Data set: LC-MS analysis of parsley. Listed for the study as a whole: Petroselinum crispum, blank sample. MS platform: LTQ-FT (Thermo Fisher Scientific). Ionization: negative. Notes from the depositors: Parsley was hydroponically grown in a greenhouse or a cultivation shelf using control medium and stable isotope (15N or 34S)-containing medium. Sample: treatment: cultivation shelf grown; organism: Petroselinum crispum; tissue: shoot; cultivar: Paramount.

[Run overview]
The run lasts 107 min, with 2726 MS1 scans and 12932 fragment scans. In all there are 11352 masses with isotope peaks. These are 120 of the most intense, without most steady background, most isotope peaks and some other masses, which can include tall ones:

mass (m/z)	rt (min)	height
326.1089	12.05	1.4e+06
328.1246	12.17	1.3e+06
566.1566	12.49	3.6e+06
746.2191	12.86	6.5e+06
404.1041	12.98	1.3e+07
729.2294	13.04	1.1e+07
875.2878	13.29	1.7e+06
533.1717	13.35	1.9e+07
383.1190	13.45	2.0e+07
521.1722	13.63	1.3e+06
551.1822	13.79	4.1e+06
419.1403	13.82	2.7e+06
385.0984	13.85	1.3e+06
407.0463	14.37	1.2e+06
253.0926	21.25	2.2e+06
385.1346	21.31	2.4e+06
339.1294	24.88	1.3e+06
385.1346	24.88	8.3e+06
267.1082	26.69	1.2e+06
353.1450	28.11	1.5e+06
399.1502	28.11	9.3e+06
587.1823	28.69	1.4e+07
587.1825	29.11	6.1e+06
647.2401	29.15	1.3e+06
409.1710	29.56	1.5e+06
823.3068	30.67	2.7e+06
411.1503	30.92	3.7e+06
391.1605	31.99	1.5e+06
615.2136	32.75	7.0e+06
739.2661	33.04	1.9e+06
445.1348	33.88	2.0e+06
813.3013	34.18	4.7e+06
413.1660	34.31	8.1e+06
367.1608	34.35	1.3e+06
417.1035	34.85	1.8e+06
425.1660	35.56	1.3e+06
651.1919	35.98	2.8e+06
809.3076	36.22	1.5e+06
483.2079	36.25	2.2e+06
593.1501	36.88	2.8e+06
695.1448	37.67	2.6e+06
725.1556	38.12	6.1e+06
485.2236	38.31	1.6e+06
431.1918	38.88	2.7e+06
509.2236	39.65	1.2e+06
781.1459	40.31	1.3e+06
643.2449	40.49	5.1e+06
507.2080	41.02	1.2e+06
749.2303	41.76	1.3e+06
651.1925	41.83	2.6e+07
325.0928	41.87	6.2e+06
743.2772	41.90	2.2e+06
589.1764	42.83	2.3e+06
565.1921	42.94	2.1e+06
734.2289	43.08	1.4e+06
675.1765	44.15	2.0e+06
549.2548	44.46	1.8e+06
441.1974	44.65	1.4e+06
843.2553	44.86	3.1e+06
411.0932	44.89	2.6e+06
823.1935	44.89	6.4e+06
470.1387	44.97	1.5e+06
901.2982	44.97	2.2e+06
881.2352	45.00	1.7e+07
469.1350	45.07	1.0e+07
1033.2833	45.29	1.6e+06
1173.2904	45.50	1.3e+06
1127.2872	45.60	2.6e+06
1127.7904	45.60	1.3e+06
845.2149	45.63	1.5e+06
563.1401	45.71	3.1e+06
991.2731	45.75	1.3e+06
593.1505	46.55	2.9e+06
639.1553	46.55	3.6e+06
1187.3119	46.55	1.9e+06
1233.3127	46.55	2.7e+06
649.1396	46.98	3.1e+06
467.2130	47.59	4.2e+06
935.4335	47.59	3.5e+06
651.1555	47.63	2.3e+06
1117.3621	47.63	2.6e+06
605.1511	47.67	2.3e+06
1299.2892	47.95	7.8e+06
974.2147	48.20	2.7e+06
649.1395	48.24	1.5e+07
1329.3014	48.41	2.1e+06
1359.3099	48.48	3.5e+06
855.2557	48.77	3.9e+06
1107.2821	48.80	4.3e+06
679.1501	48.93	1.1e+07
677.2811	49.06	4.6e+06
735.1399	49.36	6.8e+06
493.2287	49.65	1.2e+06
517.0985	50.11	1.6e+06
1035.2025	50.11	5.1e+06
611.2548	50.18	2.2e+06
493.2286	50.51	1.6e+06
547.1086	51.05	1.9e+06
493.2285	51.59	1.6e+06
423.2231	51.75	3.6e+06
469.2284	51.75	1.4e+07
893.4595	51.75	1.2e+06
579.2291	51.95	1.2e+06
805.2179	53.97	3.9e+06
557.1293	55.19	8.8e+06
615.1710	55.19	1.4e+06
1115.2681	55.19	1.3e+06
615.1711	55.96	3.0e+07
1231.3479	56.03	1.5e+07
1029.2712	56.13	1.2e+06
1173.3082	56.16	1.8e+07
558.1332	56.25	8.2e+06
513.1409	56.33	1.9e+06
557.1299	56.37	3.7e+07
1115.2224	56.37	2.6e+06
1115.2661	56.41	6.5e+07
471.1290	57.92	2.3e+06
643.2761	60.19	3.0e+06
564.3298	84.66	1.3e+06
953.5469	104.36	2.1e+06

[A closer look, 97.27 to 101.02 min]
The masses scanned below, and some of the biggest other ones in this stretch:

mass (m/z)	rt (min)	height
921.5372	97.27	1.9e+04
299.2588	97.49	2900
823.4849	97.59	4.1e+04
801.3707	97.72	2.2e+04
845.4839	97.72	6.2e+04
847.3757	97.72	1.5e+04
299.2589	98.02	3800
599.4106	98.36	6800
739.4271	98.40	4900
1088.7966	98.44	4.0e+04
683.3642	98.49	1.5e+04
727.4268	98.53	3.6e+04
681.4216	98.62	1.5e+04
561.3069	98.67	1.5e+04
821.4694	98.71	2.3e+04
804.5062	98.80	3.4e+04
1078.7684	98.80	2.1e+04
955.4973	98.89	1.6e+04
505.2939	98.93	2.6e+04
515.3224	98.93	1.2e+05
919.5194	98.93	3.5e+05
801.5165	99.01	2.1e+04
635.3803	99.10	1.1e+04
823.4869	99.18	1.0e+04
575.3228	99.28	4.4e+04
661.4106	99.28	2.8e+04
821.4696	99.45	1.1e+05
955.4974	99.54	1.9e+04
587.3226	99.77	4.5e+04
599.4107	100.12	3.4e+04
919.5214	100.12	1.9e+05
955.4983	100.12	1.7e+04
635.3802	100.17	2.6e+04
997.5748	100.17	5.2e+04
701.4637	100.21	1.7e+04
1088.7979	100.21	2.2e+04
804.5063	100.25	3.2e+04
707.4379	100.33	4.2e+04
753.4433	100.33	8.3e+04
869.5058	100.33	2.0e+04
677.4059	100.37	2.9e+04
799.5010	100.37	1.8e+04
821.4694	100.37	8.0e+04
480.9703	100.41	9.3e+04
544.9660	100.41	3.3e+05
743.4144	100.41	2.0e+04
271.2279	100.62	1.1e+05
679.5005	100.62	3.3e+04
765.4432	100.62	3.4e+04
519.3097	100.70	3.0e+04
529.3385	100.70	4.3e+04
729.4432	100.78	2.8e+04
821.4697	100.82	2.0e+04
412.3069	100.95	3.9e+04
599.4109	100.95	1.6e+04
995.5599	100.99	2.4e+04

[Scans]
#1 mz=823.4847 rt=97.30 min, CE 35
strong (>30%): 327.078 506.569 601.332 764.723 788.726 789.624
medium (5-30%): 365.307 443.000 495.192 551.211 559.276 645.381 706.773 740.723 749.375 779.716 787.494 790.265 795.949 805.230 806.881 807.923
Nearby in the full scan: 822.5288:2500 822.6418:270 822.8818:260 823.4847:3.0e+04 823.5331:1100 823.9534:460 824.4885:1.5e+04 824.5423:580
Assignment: Ion formula probably C44H71O14-. Much of the strong signal is not assigned to this ion.

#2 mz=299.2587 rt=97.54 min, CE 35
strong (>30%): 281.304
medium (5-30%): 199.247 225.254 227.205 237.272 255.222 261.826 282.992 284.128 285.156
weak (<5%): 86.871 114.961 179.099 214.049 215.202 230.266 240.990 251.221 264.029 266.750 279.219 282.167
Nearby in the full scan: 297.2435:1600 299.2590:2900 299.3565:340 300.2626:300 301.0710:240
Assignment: Ion formula probably C18H35O3-. Much of the strong signal is not assigned to this ion.

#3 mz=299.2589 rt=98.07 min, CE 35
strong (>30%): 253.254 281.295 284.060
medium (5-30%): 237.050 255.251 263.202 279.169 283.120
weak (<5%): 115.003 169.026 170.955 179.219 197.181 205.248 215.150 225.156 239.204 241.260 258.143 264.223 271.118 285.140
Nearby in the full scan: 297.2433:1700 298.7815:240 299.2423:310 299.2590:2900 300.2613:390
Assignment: Mass differences fit CH2O2 to 253.254. Ion formula probably C18H35O3-. Much of the strong signal is not assigned to this ion.

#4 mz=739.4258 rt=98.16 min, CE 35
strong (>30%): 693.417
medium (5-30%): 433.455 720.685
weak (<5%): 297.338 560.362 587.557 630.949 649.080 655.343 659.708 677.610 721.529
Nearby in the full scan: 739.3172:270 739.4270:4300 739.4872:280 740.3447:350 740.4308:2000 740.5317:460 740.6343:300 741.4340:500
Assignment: Tentative formulas, best first: C34H63N2O15- 0.09. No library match.

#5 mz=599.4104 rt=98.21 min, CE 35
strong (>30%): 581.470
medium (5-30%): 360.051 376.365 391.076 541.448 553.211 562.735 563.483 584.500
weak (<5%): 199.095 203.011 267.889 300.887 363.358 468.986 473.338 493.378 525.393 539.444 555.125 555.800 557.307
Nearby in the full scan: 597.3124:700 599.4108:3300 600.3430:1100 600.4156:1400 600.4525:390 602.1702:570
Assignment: Ion formula probably C40H55O4-. Much of the strong signal is not assigned to this ion.

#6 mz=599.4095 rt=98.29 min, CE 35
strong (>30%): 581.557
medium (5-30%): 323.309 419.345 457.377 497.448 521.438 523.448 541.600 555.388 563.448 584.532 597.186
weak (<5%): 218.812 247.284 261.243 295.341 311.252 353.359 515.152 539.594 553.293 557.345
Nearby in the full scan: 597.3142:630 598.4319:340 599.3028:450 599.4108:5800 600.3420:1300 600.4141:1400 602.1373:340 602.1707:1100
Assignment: Ion formula probably C40H55O4-. This scan alone may not settle the call. Much of the strong signal is not assigned to this ion.

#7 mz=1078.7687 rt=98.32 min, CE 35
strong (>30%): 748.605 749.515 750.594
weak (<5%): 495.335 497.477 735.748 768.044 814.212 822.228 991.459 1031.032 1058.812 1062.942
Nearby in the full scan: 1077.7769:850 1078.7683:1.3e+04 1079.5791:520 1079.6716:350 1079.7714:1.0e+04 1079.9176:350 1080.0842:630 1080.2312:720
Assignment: Tentatively the lipid PS 53:5 (C59H106NO10P, [M+CH3COO]-). This scan alone may not settle the call. Confidence 0.66.

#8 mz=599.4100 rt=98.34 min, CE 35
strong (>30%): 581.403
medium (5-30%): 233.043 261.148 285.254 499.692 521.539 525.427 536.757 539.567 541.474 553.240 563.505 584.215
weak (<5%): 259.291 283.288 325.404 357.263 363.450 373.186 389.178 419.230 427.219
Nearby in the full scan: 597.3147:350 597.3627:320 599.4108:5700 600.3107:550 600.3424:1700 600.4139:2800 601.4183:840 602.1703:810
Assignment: Ion formula probably C40H55O4-. Confidence 0.85. Likely class: Prenol lipids.
Possible structures for C40H56O4 [M-H]- (probability):
- violaxanthin, CC(C=CC=C(C)C=CC12OC1(C)CC(O)CC2(C)C)=CC=CC=C(C)C=CC=C(C)C=CC12OC1(C)CC(O)CC2(C)C 0.09
- 9'-cis-neoxanthin, CC(C=C=C1C(C)(C)CC(O)CC1(C)O)=CC=CC(C)=CC=CC=C(C)C=CC=C(C)C=CC12OC1(C)CC(O)CC2(C)C 0.03
- other 0.88

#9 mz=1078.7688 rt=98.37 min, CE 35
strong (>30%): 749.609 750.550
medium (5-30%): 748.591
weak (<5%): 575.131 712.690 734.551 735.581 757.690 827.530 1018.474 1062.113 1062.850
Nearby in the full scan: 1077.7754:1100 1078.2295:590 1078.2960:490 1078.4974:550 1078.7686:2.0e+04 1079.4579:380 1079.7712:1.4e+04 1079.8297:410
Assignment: Ion formula probably C61H109NO12P-. This scan alone may not settle the call.

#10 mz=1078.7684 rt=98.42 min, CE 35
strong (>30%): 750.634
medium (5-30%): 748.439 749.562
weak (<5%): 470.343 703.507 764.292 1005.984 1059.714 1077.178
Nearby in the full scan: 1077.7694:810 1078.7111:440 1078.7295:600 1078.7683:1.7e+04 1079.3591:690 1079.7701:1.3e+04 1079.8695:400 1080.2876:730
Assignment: Tentatively the lipid PS 53:5 (C59H106NO10P, [M+CH3COO]-). Confidence 0.55.

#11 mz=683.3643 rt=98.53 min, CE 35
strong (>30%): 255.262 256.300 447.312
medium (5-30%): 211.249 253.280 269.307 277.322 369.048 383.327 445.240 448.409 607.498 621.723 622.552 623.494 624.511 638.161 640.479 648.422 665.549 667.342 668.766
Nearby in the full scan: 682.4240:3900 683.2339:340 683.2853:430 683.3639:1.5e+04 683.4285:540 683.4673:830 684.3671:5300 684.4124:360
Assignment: Ion formula probably C35H55O13-. Much of the strong signal is not assigned to this ion.

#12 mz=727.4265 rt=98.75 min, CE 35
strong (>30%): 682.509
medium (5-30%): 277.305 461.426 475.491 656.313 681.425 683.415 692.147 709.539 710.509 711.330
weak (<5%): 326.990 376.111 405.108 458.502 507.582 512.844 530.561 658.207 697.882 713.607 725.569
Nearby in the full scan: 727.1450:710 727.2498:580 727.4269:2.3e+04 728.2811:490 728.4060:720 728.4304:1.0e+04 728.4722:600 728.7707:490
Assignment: Ion formula probably C38H63O13-. Much of the strong signal is not assigned to this ion.

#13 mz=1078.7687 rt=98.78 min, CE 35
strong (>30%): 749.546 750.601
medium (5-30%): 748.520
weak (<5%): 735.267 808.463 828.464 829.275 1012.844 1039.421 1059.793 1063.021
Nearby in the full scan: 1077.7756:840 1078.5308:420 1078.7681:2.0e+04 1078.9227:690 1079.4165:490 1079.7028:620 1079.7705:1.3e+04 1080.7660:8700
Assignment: Tentatively the lipid PS 53:5 (C59H106NO10P, [M+CH3COO]-). Confidence 0.55.

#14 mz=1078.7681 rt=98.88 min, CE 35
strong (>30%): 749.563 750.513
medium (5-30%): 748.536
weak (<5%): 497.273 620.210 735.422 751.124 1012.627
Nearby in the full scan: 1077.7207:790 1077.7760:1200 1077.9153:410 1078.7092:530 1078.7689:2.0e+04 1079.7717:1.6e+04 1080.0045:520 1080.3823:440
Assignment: Ion formula probably C61H109NO12P-.

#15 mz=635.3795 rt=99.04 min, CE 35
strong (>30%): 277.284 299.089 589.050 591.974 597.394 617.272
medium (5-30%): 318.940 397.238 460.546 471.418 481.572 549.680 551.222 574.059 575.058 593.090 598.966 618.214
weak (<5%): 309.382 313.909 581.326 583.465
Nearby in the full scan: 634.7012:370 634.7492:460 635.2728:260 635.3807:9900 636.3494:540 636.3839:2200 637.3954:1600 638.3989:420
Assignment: Ion formula probably C35H55O10-. This scan alone may not settle the call. Much of the strong signal is not assigned to this ion.

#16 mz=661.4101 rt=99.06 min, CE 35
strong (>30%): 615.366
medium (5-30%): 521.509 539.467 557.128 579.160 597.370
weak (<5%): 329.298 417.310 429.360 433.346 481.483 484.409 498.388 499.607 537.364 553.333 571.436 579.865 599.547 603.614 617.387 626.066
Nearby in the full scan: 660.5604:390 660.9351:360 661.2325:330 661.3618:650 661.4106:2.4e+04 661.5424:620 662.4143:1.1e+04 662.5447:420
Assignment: Ion formula probably C41H57O7-.

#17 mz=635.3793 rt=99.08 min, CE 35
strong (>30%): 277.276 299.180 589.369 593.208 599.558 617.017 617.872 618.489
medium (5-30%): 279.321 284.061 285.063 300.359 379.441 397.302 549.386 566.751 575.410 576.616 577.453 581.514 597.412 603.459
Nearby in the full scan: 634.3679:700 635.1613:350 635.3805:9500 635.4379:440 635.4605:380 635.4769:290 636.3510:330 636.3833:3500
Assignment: Ion formula probably C35H55O10-. Much of the strong signal is not assigned to this ion.

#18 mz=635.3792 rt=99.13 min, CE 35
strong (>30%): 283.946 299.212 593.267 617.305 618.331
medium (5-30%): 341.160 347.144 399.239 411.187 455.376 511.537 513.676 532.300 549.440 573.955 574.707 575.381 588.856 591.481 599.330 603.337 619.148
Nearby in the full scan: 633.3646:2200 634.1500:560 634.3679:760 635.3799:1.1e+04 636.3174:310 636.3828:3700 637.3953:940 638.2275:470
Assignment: Ion formula probably C35H55O10-. This scan alone may not settle the call. Much of the strong signal is not assigned to this ion.

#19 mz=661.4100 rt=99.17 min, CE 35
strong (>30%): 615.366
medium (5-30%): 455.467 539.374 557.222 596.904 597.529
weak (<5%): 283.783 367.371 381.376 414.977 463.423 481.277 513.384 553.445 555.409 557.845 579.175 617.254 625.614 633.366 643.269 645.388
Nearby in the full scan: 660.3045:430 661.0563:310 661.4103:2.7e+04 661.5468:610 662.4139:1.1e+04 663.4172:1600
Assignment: Ion formula probably C41H57O7-.

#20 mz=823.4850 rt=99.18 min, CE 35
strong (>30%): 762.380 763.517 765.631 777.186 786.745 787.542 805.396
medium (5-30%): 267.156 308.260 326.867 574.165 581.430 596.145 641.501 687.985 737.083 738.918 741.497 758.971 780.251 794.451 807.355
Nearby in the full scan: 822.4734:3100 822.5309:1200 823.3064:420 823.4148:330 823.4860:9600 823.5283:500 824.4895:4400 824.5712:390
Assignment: Ion formula probably C44H71O14-. Much of the strong signal is not assigned to this ion.

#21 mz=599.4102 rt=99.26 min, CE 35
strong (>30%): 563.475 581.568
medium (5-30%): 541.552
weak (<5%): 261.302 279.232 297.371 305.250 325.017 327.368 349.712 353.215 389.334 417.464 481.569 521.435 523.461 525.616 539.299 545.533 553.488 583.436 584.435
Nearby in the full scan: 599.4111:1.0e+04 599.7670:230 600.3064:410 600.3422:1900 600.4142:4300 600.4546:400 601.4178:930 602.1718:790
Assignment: Ion formula probably C40H55O4-. Much of the strong signal is not assigned to this ion.

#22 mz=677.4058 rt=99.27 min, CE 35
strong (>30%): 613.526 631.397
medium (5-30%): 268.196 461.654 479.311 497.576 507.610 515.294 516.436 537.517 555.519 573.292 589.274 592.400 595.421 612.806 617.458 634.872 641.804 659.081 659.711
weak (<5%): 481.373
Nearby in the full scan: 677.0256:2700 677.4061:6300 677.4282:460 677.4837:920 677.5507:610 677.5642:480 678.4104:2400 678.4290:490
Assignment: Ion formula probably C41H57O8-. Much of the strong signal is not assigned to this ion.

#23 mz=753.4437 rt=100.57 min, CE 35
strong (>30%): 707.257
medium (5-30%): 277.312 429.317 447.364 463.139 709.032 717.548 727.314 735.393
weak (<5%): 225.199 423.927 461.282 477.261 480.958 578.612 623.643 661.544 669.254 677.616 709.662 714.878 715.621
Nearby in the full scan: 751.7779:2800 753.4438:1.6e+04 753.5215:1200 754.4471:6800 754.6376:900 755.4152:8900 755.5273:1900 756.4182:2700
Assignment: Ion formula probably C40H65O13-. This scan alone may not settle the call. Much of the strong signal is not assigned to this ion.

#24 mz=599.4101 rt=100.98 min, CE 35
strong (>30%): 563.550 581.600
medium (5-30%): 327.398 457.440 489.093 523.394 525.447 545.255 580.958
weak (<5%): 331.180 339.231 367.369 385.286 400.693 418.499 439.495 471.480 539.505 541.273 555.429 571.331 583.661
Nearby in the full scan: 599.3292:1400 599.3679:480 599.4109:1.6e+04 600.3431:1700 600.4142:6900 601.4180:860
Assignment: Ion formula probably C40H55O4-. Much of the strong signal is not assigned to this ion.

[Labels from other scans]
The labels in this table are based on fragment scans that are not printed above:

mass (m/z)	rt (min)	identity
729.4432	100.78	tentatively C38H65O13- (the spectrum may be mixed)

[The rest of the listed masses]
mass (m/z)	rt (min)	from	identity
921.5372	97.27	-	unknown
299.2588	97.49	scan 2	tentatively C18H35O3- (the spectrum may be mixed)
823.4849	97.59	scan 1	tentatively C44H71O14- (the spectrum may be mixed)
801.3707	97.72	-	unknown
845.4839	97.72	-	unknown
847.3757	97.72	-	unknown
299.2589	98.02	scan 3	tentatively C18H35O3- (the spectrum may be mixed)
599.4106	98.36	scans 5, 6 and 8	tentatively C40H55O4- (the spectrum may be mixed)
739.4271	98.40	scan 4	unknown
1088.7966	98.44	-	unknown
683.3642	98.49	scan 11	tentatively C35H55O13- (the spectrum may be mixed)
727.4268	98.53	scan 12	tentatively C38H63O13- (the spectrum may be mixed)
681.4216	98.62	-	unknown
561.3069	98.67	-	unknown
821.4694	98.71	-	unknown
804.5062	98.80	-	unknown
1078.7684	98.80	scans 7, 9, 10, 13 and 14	tentatively PS 53:5, C59H106NO10P [M+CH3COO]-
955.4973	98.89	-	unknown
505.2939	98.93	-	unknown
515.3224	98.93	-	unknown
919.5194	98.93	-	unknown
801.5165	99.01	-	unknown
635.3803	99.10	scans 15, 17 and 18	tentatively C35H55O10- (the spectrum may be mixed)
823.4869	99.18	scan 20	tentatively C44H71O14- (the spectrum may be mixed)
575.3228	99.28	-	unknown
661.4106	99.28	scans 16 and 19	tentatively C41H57O7-
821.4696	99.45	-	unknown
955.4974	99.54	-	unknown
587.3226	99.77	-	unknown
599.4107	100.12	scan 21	tentatively C40H55O4- (the spectrum may be mixed)
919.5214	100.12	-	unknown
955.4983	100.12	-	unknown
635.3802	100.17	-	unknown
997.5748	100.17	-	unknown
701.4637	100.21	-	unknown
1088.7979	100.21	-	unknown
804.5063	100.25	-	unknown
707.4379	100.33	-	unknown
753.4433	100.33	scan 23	tentatively C40H65O13- (the spectrum may be mixed)
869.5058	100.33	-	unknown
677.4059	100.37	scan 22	tentatively C41H57O8- (the spectrum may be mixed)
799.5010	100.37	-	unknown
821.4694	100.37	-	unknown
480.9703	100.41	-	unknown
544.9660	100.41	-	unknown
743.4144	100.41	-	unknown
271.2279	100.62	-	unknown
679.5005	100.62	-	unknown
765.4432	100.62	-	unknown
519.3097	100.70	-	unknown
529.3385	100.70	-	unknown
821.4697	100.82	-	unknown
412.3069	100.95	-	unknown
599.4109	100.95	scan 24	tentatively C40H55O4- (the spectrum may be mixed)
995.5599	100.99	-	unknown